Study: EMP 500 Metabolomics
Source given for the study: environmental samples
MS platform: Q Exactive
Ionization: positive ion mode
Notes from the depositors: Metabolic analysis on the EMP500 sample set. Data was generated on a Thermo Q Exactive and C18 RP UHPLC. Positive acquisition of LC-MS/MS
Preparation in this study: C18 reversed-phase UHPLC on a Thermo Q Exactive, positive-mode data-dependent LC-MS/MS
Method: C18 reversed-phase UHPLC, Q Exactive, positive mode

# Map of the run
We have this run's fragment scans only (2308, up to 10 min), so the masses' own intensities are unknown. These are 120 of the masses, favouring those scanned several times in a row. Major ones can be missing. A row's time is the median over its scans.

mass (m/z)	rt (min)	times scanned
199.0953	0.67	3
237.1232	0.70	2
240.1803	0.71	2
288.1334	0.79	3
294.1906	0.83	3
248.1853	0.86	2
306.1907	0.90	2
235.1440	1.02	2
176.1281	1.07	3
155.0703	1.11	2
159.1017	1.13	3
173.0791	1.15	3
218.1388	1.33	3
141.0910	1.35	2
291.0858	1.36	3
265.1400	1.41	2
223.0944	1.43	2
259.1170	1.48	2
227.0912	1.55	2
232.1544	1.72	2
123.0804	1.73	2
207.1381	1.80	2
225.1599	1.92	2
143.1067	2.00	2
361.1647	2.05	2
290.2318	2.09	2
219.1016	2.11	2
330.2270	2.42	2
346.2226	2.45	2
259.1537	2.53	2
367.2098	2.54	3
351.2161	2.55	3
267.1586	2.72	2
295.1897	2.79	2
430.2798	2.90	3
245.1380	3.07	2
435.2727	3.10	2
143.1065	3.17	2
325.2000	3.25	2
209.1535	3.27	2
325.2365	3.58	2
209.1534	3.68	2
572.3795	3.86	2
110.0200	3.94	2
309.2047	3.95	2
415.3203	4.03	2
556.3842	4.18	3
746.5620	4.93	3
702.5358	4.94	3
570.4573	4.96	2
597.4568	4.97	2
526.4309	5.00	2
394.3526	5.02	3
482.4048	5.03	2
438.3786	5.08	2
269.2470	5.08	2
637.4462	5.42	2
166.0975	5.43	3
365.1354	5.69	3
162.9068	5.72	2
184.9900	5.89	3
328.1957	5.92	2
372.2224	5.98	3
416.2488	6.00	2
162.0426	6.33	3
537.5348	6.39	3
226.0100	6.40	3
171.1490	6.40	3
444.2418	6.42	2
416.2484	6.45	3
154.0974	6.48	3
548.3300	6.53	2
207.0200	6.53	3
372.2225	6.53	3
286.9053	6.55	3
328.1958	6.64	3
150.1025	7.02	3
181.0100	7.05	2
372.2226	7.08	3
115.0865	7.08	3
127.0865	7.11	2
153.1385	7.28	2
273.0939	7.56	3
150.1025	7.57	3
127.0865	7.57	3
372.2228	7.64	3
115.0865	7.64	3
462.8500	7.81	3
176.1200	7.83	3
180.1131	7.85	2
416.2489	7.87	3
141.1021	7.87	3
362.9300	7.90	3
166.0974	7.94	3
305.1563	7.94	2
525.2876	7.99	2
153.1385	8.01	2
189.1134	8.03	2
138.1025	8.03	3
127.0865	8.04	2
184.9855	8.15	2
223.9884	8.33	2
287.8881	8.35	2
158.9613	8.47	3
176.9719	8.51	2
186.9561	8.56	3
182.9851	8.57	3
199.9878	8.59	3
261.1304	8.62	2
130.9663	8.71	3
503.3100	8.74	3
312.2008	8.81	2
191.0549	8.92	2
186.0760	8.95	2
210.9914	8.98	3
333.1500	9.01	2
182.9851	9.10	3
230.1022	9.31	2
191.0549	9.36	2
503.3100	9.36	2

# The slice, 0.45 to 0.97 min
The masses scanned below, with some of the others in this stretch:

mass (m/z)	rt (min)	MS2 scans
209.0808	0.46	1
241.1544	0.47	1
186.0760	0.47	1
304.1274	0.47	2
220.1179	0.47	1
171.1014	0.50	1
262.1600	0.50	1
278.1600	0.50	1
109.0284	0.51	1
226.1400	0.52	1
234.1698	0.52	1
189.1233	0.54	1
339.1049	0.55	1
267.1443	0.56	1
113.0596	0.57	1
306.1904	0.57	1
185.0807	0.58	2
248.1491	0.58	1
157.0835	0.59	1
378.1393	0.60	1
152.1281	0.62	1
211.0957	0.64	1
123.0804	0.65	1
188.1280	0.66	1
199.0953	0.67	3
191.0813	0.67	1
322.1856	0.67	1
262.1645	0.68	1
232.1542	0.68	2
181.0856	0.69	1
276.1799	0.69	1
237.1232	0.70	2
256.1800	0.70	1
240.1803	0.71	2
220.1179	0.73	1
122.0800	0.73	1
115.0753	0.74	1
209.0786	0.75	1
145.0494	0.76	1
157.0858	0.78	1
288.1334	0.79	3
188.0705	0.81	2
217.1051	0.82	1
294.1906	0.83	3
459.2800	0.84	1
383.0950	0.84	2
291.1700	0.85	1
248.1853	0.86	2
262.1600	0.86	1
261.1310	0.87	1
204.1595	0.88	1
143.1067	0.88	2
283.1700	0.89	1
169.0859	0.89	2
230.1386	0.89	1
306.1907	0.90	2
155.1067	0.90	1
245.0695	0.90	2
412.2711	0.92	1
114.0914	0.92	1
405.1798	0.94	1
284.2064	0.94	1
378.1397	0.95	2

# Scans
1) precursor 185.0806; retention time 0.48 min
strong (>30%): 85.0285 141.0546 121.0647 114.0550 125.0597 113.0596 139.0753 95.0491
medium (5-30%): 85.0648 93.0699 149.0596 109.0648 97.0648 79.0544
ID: The ion is C9H13O4+.
Fragment ions: m/z 79.0544 C6H7+; m/z 85.0285 C4H5O2+; m/z 85.0648 C5H9O+; m/z 93.0699 C7H9+ loss of C2H4O4; m/z 95.0491 C6H7O+ loss of C3H6O3; m/z 97.0648 C6H9O+ loss of C3H4O3; m/z 109.0648 C7H9O+ loss of C2H4O3; m/z 113.0596 C6H9O2+ loss of C3H4O2; m/z 121.0647 C8H9O+ loss of CH2O2 + H2O; m/z 125.0597 C7H9O2+ loss of C2H4O2; m/z 139.0753 C8H11O2+ loss of CH2O2; m/z 141.0546 C7H9O3+ loss of C2H4O; m/z 149.0596 C9H9O2+ loss of 2 H2O

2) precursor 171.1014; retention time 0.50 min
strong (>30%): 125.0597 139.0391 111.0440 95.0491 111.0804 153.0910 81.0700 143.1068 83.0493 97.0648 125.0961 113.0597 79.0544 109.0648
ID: Losses from the precursor: H2O to 153.0910, CO to 143.1068, C2H6O to 125.0597, C2H4O2 to 111.0804. Fragments with one fitting formula: 143.1068 C8H15O2+, 125.0961 C8H13O+, 125.0597 C7H9O2+, 113.0597 C6H9O2+, 111.0804 C7H11O+, 111.0440 C6H7O2+, 109.0648 C7H9O+, 97.0648 C6H9O+, 95.0491 C6H7O+, 83.0493 C5H7O+, 81.0700 C6H9+, 79.0544 C6H7+.

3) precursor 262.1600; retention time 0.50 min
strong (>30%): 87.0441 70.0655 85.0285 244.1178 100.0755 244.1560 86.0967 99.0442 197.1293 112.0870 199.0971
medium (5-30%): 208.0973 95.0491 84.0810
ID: Fragments with one fitting formula: 99.0442 C5H7O2+, 87.0441 C4H7O2+, 86.0967 C5H12N+, 85.0285 C4H5O2+, 84.0810 C5H10N+, 70.0655 C4H8N+.

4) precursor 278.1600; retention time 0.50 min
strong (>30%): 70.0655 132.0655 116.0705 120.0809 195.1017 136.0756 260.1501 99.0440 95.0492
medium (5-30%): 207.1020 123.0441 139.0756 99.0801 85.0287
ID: Best ion formula, uncertain: C12H24NO6+.
Fragment ions: m/z 70.0655 C4H8N+; m/z 85.0287 C4H5O2+; m/z 95.0492 C6H7O+; m/z 99.0440 C5H7O2+; m/z 99.0801 C6H11O+; m/z 116.0705 C5H10NO2+; m/z 120.0809 C8H10N+; m/z 123.0441 C7H7O2+; m/z 132.0655 C5H10NO3+; m/z 136.0756 C8H10NO+; m/z 139.0756 C8H11O2+; m/z 195.1017 C11H15O3+; m/z 207.1020 C12H15O3+; m/z 260.1501 C12H22NO5+ loss of H2O

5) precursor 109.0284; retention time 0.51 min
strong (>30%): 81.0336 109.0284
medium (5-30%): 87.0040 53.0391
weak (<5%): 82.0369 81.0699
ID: The ion is C6H5O2+.
Fragment ions: m/z 53.0391 C4H5+ loss of C2O2; m/z 81.0336 C5H5O+ loss of CO; m/z 109.0284 C6H5O2+ precursor
Candidates, with the chance of each: 1,4-benzoquinone, O=C1C=CC(=O)C=C1 as [M+H]+, p=27%; 5-Hydroxymethyl-2-furancarboxaldehyde, O=Cc1ccc(CO)o1 as [M+H-H2O]+, p=10%; 1,2-Benzoquinone, O=C1C=CC=CC1=O as [M+H]+, p=6%; not listed, p=57%

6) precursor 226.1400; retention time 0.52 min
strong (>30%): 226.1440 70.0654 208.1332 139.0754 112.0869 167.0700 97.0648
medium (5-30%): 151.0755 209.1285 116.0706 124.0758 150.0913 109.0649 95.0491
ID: Fragments with one fitting formula: 116.0706 C5H10NO2+, 70.0654 C4H8N+.

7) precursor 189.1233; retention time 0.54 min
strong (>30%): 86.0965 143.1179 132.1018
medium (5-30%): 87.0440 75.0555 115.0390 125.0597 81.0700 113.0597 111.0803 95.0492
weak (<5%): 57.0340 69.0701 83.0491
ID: Ion C8H17N2O3+, likely [M+H]+ of C8H16N2O3; structure open.
Fragment ions: m/z 57.0340 C3H5O+; m/z 69.0701 C5H9+; m/z 75.0555 C2H7N2O+; m/z 81.0700 C6H9+; m/z 83.0491 C5H7O+; m/z 86.0965 C5H12N+; m/z 87.0440 C4H7O2+; m/z 95.0492 C6H7O+; m/z 111.0803 C7H11O+ loss of CH6N2O2; m/z 113.0597 C6H9O2+ loss of C2H8N2O; m/z 115.0390 C5H7O3+ loss of C3H10N2; m/z 125.0597 C7H9O2+; m/z 132.1018 C6H14NO2+ loss of C2H3NO; m/z 143.1179 C7H15N2O+ loss of CH2O2
Candidates for C8H16N2O3 [M+H]+, with the chance of each: Gly-Ile, CCC(C)C(NC(=O)CN)C(=O)O, p=15%; Gly-Leu, CC(C)CC(NC(=O)CN)C(=O)O, p=12%; not listed, p=73%

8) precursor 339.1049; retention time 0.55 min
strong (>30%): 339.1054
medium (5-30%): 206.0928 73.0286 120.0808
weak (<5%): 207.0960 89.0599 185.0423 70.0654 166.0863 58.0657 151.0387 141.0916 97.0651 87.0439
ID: Fragments with one fitting formula: 141.0916 C8H13O2+, 120.0808 C8H10N+, 97.0651 C6H9O+, 89.0599 C4H9O2+, 87.0439 C4H7O2+, 73.0286 C3H5O2+, 70.0654 C4H8N+, 58.0657 C3H8N+.

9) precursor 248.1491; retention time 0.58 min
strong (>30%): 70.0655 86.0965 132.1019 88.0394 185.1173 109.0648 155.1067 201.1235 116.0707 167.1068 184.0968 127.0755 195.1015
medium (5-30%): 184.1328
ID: Best ion formula, uncertain: C11H22NO5+.
Fragment ions: m/z 70.0655 C4H8N+; m/z 86.0965 C5H12N+; m/z 88.0394 C3H6NO2+; m/z 109.0648 C7H9O+; m/z 116.0707 C5H10NO2+; m/z 127.0755 C7H11O2+; m/z 132.1019 C6H14NO2+; m/z 155.1067 C9H15O2+ loss of C2H7NO3; m/z 167.1068 C10H15O2+; m/z 184.0968 C9H14NO3+; m/z 184.1328 C10H18NO2+ loss of CH2O2 + H2O; m/z 185.1173 C10H17O3+ loss of CH5NO2; m/z 195.1015 C11H15O3+ loss of 2 H2O + NH3

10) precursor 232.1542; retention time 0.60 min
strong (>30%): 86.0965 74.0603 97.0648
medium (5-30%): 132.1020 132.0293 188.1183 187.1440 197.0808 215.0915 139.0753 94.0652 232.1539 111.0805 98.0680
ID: The ion is C11H22NO4+.
Fragment ions: m/z 74.0603 C3H8NO+; m/z 86.0965 C5H12N+; m/z 94.0652 C6H8N+; m/z 97.0648 C6H9O+; m/z 111.0805 C7H11O+; m/z 132.0293 C4H6NO4+; m/z 132.1020 C6H14NO2+; m/z 139.0753 C8H11O2+; m/z 232.1539 C11H22NO4+ precursor

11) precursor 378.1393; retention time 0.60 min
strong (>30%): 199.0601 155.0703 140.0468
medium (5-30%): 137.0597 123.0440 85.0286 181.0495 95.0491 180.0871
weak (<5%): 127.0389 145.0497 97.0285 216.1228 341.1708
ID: Glucosyringic acid, COc1cc(C(=O)O)cc(OC)c1OC1OC(CO)C(O)C(O)C1O or a close isomer (C15H20O10, [M+NH4]+).
Fragment ions: m/z 85.0286 C4H5O2+; m/z 95.0491 C6H7O+; m/z 123.0440 C7H7O2+; m/z 127.0389 C6H7O3+; m/z 137.0597 C8H9O2+; m/z 140.0468 C7H8O3+•; m/z 145.0497 C6H9O4+; m/z 155.0703 C8H11O3+; m/z 180.0871 C6H14NO5+; m/z 181.0495 C9H9O4+; m/z 199.0601 C9H11O5+
Candidates for C15H20O10 [M+NH4]+, with the chance of each: Glucosyringic acid, COc1cc(C(=O)O)cc(OC)c1OC1OC(CO)C(O)C(O)C1O, p=40%; Benzoic acid + 1O, 2MeO, O-Hex, COc1cc(C(=O)OC2OC(CO)C(O)C(O)C2O)cc(OC)c1O, p=12%; not listed, p=48%

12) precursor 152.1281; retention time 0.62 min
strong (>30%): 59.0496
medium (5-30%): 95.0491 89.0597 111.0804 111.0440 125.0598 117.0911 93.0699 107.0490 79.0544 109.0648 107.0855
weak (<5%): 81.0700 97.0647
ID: Ion C6H18NO3+, likely [M+NH4]+ of C6H14O3; structure open.
Fragment ions: m/z 59.0496 C3H7O+; m/z 81.0700 C6H9+; m/z 89.0597 C4H9O2+; m/z 117.0911 C6H13O2+ loss of H2O + NH3

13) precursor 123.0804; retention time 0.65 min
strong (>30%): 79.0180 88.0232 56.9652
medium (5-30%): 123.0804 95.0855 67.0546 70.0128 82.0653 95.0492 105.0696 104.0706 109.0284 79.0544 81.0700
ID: Ion C8H11O+, likely [M+H]+ of C8H10O; structure open.
Fragment ions: m/z 67.0546 C5H7+ loss of C3H4O; m/z 79.0180 C5H3O+ loss of C3H8; m/z 79.0544 C6H7+ loss of C2H4O; m/z 81.0700 C6H9+ loss of C2H2O; m/z 95.0492 C6H7O+ loss of C2H4; m/z 95.0855 C7H11+ loss of CO; m/z 105.0696 C8H9+ loss of H2O; m/z 123.0804 C8H11O+ precursor

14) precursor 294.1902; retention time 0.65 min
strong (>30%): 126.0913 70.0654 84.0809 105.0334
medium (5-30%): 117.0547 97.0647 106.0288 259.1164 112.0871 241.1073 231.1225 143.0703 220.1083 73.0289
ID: Best ion formula, uncertain: C13H28NO6+. Another ion of the same compound would help confirm this.
Fragment ions: m/z 70.0654 C4H8N+; m/z 73.0289 C3H5O2+; m/z 84.0809 C5H10N+; m/z 97.0647 C6H9O+; m/z 105.0334 C7H5O+; m/z 106.0288 C6H4NO+; m/z 117.0547 C5H9O3+; m/z 126.0913 C7H12NO+; m/z 143.0703 C7H11O3+; m/z 231.1225 C11H19O5+

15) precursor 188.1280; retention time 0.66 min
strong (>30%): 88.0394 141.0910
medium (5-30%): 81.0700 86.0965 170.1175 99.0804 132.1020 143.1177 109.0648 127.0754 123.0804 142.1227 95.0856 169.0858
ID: The ion is C9H18NO3+.
Fragment ions: m/z 81.0700 C6H9+; m/z 86.0965 C5H12N+; m/z 88.0394 C3H6NO2+; m/z 95.0856 C7H11+ loss of C2H7NO3; m/z 99.0804 C6H11O+ loss of C3H7NO2; m/z 109.0648 C7H9O+; m/z 123.0804 C8H11O+; m/z 127.0754 C7H11O2+ loss of C2H7NO; m/z 132.1020 C6H14NO2+ loss of C3H4O; m/z 141.0910 C8H13O2+ loss of CH5NO; m/z 142.1227 C8H16NO+ loss of CH2O2; m/z 170.1175 C9H16NO2+ loss of H2O

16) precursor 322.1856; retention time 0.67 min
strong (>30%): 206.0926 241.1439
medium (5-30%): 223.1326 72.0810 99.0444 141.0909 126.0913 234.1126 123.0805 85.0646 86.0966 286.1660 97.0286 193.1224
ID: Best ion formula, uncertain: C14H28NO7+. The call may need more than this one scan.
Fragment ions: m/z 85.0646 C5H9O+; m/z 97.0286 C5H5O2+; m/z 99.0444 C5H7O2+; m/z 123.0805 C8H11O+; m/z 141.0909 C8H13O2+; m/z 193.1224 C12H17O2+; m/z 223.1326 C13H19O3+; m/z 234.1126 C13H16NO3+; m/z 241.1439 C13H21O4+; m/z 286.1660 C14H24NO5+ loss of 2 H2O

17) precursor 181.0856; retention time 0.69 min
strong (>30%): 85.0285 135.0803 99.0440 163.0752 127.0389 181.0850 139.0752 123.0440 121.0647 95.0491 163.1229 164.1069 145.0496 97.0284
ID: Level 4: C10H13O3+.
Fragment ions: m/z 85.0285 C4H5O2+ loss of C6H8O; m/z 95.0491 C6H7O+ loss of C4H6O2; m/z 97.0284 C5H5O2+ loss of C5H8O; m/z 99.0440 C5H7O2+ loss of C5H6O; m/z 121.0647 C8H9O+ loss of C2H4O2; m/z 123.0440 C7H7O2+ loss of C3H6O; m/z 127.0389 C6H7O3+ loss of C4H6; m/z 135.0803 C9H11O+ loss of CH2O2; m/z 139.0752 C8H11O2+ loss of C2H2O; m/z 163.0752 C10H11O2+ loss of H2O; m/z 181.0850 C10H13O3+ precursor

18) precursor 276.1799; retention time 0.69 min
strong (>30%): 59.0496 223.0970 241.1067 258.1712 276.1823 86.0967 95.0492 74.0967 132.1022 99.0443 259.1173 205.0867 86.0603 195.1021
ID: Best ion formula, uncertain: C13H26NO5+.
Fragment ions: m/z 59.0496 C3H7O+; m/z 74.0967 C4H12N+; m/z 86.0603 C4H8NO+; m/z 86.0967 C5H12N+; m/z 95.0492 C6H7O+; m/z 99.0443 C5H7O2+; m/z 132.1022 C6H14NO2+; m/z 195.1021 C11H15O3+; m/z 258.1712 C13H24NO4+ loss of H2O; m/z 276.1823 C13H26NO5+ precursor

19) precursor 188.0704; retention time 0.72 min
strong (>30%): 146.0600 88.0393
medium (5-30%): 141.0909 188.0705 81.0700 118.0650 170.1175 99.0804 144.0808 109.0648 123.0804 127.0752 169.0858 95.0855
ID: The ion is C11H10NO2+.
Fragment ions: m/z 88.0393 C3H6NO2+; m/z 118.0650 C8H8N+ loss of C3H2O2; m/z 144.0808 C10H10N+ loss of CO2; m/z 146.0600 C9H8NO+ loss of C2H2O; m/z 188.0705 C11H10NO2+ precursor

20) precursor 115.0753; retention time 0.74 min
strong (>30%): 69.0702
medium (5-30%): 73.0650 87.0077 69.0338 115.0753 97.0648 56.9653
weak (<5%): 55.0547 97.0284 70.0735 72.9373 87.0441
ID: Ion C6H11O2+, likely [M+H]+ of C6H10O2; structure open. Class: Lactones.
Fragment ions: m/z 55.0547 C4H7+ loss of C2H4O2; m/z 69.0338 C4H5O+ loss of C2H6O; m/z 69.0702 C5H9+ loss of CH2O2; m/z 73.0650 C4H9O+ loss of C2H2O; m/z 97.0648 C6H9O+ loss of H2O; m/z 115.0753 C6H11O2+ precursor

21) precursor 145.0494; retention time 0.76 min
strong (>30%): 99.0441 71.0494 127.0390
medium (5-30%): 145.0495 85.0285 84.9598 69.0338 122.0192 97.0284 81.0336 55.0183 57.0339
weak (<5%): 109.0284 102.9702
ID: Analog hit: Monomethyl glutaric acid | COC(=O)CCCC(=O)O | [M+H-H2O]+ | delta +15.9949 | +O. That gives C6H9O4+. Suggests an extra oxygen (hydroxylated or oxidized form). The formula is firmer than the structure.
Fragment ions: m/z 55.0183 C3H3O+ loss of C3H6O3; m/z 57.0339 C3H5O+ loss of C3H4O3; m/z 69.0338 C4H5O+ loss of C2H4O3; m/z 71.0494 C4H7O+ loss of C2H2O3; m/z 81.0336 C5H5O+ loss of CH2O2 + H2O; m/z 85.0285 C4H5O2+ loss of C2H4O2; m/z 97.0284 C5H5O2+ loss of CH4O2; m/z 99.0441 C5H7O2+ loss of CH2O2; m/z 127.0390 C6H7O3+ loss of H2O; m/z 145.0495 C6H9O4+ precursor

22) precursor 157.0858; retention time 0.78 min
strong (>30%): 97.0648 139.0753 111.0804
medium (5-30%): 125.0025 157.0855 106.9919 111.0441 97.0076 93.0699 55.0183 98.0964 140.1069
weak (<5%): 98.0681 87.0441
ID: The ion is C8H13O3+.
Fragment ions: m/z 55.0183 C3H3O+; m/z 87.0441 C4H7O2+ loss of C4H6O; m/z 93.0699 C7H9+ loss of CH2O2 + H2O; m/z 97.0648 C6H9O+ loss of C2H4O2; m/z 111.0441 C6H7O2+ loss of C2H6O; m/z 111.0804 C7H11O+ loss of CH2O2; m/z 139.0753 C8H11O2+ loss of H2O; m/z 157.0855 C8H13O3+ precursor

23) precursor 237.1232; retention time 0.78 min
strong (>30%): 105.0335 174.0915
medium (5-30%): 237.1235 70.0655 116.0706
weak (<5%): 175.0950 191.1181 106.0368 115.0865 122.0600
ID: Tentatively n5-benzoylornithine, NC(CCCNC(=O)c1ccccc1)C(=O)O (C12H16N2O3, [M+H]+).
Fragment ions: m/z 70.0655 C4H8N+; m/z 105.0335 C7H5O+; m/z 116.0706 C5H10NO2+; m/z 174.0915 C11H12NO+ loss of CH5NO2; m/z 237.1235 C12H17N2O3+ precursor
Candidates for C12H16N2O3 [M+H]+, with the chance of each: n5-benzoylornithine, NC(CCCNC(=O)c1ccccc1)C(=O)O, p=66%; 5-amino-2-benzamidopentanoic acid, NCCCC(NC(=O)c1ccccc1)C(=O)O, p=7%; not listed, p=27%

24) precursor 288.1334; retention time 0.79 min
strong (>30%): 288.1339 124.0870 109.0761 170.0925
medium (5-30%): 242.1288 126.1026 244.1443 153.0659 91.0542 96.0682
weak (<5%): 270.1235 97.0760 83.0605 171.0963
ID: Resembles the [M+H]+ spectrum of N-Acetyl-3-methylhistidine (CC(=O)NC(Cc1cncn1C)C(=O)O, m/z 212.1030); the precursor differs by +C6H4. So [M+H]+ of C15H17N3O3. The scaffold is a hypothesis.
Fragment ions: m/z 83.0605 C4H7N2+; m/z 97.0760 C5H9N2+; m/z 109.0761 C6H9N2+; m/z 124.0870 C6H10N3+; m/z 126.1026 C6H12N3+; m/z 153.0659 C7H9N2O2+; m/z 170.0925 C7H12N3O2+; m/z 242.1288 C14H16N3O+ loss of CH2O2; m/z 244.1443 C14H18N3O+ loss of CO2; m/z 270.1235 C15H16N3O2+ loss of H2O; m/z 288.1339 C15H18N3O3+ precursor

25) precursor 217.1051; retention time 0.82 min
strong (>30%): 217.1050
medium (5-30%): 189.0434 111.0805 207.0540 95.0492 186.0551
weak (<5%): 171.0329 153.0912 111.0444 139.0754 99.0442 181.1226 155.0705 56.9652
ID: Best ion formula, uncertain: C9H14N4NaO+. A better scan would help confirm this.

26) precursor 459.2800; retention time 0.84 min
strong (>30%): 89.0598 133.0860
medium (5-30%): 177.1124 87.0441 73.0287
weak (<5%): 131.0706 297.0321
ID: Tentatively decaethylene glycol, OCCOCCOCCOCCOCCOCCOCCOCCOCCOCCO (C20H42O11, [M+H]+). Class: Organooxygen compounds.
Fragment ions: m/z 73.0287 C3H5O2+; m/z 87.0441 C4H7O2+; m/z 89.0598 C4H9O2+; m/z 133.0860 C6H13O3+; m/z 177.1124 C8H17O4+
Candidates for C20H42O11 [M+H]+, with the chance of each: decaethylene glycol, OCCOCCOCCOCCOCCOCCOCCOCCOCCOCCO, p=67%; not listed, p=33%

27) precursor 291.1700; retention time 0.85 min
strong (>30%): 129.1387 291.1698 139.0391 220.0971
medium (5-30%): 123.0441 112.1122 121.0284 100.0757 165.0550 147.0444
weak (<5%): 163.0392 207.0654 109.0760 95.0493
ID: Ion C16H23N2O3+, likely [M+H]+ of C16H22N2O3; structure open.
Fragment ions: m/z 100.0757 C5H10NO+; m/z 112.1122 C7H14N+; m/z 121.0284 C7H5O2+; m/z 123.0441 C7H7O2+; m/z 129.1387 C7H17N2+; m/z 139.0391 C7H7O3+; m/z 147.0444 C9H7O2+; m/z 163.0392 C9H7O3+; m/z 165.0550 C9H9O3+; m/z 220.0971 C12H14NO3+ loss of C4H9N; m/z 291.1698 C16H23N2O3+ precursor

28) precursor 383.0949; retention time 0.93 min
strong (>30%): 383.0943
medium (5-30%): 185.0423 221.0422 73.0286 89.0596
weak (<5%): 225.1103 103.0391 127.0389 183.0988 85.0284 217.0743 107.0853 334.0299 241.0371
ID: Ion C15H20NaO10+, likely [M+Na]+ of C15H20O10; structure open.
Fragment ions: m/z 73.0286 C3H5O2+; m/z 85.0284 C4H5O2+; m/z 89.0596 C4H9O2+; m/z 103.0391 C4H7O3+; m/z 107.0853 C8H11+; m/z 127.0389 C6H7O3+; m/z 183.0988 C8H16NaO3+; m/z 185.0423 C6H10NaO5+; m/z 221.0422 C9H10NaO5+; m/z 383.0943 C15H20NaO10+ precursor
Candidates for C15H20O10 [M+Na]+, with the chance of each: Benzoic acid + 1O, 2MeO, O-Hex, COc1cc(C(=O)OC2OC(CO)C(O)C(O)C2O)cc(OC)c1O, p=4%; Glucosyringic acid, COc1cc(C(=O)O)cc(OC)c1OC1OC(CO)C(O)C(O)C1O, p=4%; COc1cc(C(=O)OC2OC(CO)C(O)C(O)C2O)cc(O)c1OC, p=3%; not listed, p=89%

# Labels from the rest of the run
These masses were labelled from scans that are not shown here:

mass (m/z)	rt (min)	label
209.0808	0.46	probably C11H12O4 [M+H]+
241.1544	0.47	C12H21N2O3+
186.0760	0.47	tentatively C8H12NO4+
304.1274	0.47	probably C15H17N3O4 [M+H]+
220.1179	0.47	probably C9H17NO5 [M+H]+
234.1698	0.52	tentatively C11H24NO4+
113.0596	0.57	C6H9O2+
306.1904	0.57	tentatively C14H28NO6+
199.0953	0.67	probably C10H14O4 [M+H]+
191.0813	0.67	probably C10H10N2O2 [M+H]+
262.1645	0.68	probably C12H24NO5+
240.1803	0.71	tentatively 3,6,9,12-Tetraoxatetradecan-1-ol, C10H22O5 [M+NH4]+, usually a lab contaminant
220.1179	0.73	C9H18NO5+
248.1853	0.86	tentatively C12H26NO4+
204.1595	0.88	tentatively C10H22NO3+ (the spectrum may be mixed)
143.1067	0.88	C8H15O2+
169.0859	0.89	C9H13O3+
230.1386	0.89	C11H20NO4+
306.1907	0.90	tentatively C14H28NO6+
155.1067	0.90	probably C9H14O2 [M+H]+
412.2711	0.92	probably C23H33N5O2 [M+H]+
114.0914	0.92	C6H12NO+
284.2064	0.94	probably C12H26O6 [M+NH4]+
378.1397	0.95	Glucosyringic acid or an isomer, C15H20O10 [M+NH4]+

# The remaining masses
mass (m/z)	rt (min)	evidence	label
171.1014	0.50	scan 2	unknown
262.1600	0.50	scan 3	unknown
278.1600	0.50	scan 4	tentatively C12H24NO6+
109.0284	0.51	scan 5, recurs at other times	C6H5O2+ (perhaps background, or a peak's tail)
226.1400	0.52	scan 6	unknown
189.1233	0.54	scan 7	probably C8H16N2O3 [M+H]+
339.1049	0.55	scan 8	unknown
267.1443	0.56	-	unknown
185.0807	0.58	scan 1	C9H13O4+
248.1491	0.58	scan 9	tentatively C11H22NO5+
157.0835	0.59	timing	probably [M+Na]+ of the molecule that gives 152.1281 (C6H14O3)
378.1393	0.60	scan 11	Glucosyringic acid or an isomer, C15H20O10 [M+NH4]+
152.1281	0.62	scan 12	probably C6H14O3 [M+NH4]+
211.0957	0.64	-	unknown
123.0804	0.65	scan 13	probably C8H10O [M+H]+
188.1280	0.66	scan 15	C9H18NO3+
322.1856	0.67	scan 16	tentatively C14H28NO7+
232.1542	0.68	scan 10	C11H22NO4+
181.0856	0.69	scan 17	C10H13O3+
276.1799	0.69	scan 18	tentatively C13H26NO5+
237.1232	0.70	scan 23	tentatively n5-benzoylornithine, C12H16N2O3 [M+H]+
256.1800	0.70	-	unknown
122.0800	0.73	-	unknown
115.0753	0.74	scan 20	probably C6H10O2 [M+H]+
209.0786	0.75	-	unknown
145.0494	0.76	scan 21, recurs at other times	C6H9O4+ (perhaps background, or a peak's tail)
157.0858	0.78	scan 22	C8H13O3+
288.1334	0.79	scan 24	probably C15H17N3O3 [M+H]+
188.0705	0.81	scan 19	C11H10NO2+
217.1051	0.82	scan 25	tentatively C9H14N4NaO+
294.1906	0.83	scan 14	tentatively C13H28NO6+
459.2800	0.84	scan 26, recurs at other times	tentatively decaethylene glycol, C20H42O11 [M+H]+, usually a lab contaminant (perhaps background, or a peak's tail)
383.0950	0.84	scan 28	probably C15H20O10 [M+Na]+
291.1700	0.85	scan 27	probably C16H22N2O3 [M+H]+
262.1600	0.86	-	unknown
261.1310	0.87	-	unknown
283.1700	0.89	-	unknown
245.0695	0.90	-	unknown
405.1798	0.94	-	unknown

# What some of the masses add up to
- At 0.62 min, 2 masses probably come from one molecule, C6H14O3: 152.1281 [M+NH4]+ and 157.0835 [M+Na]+.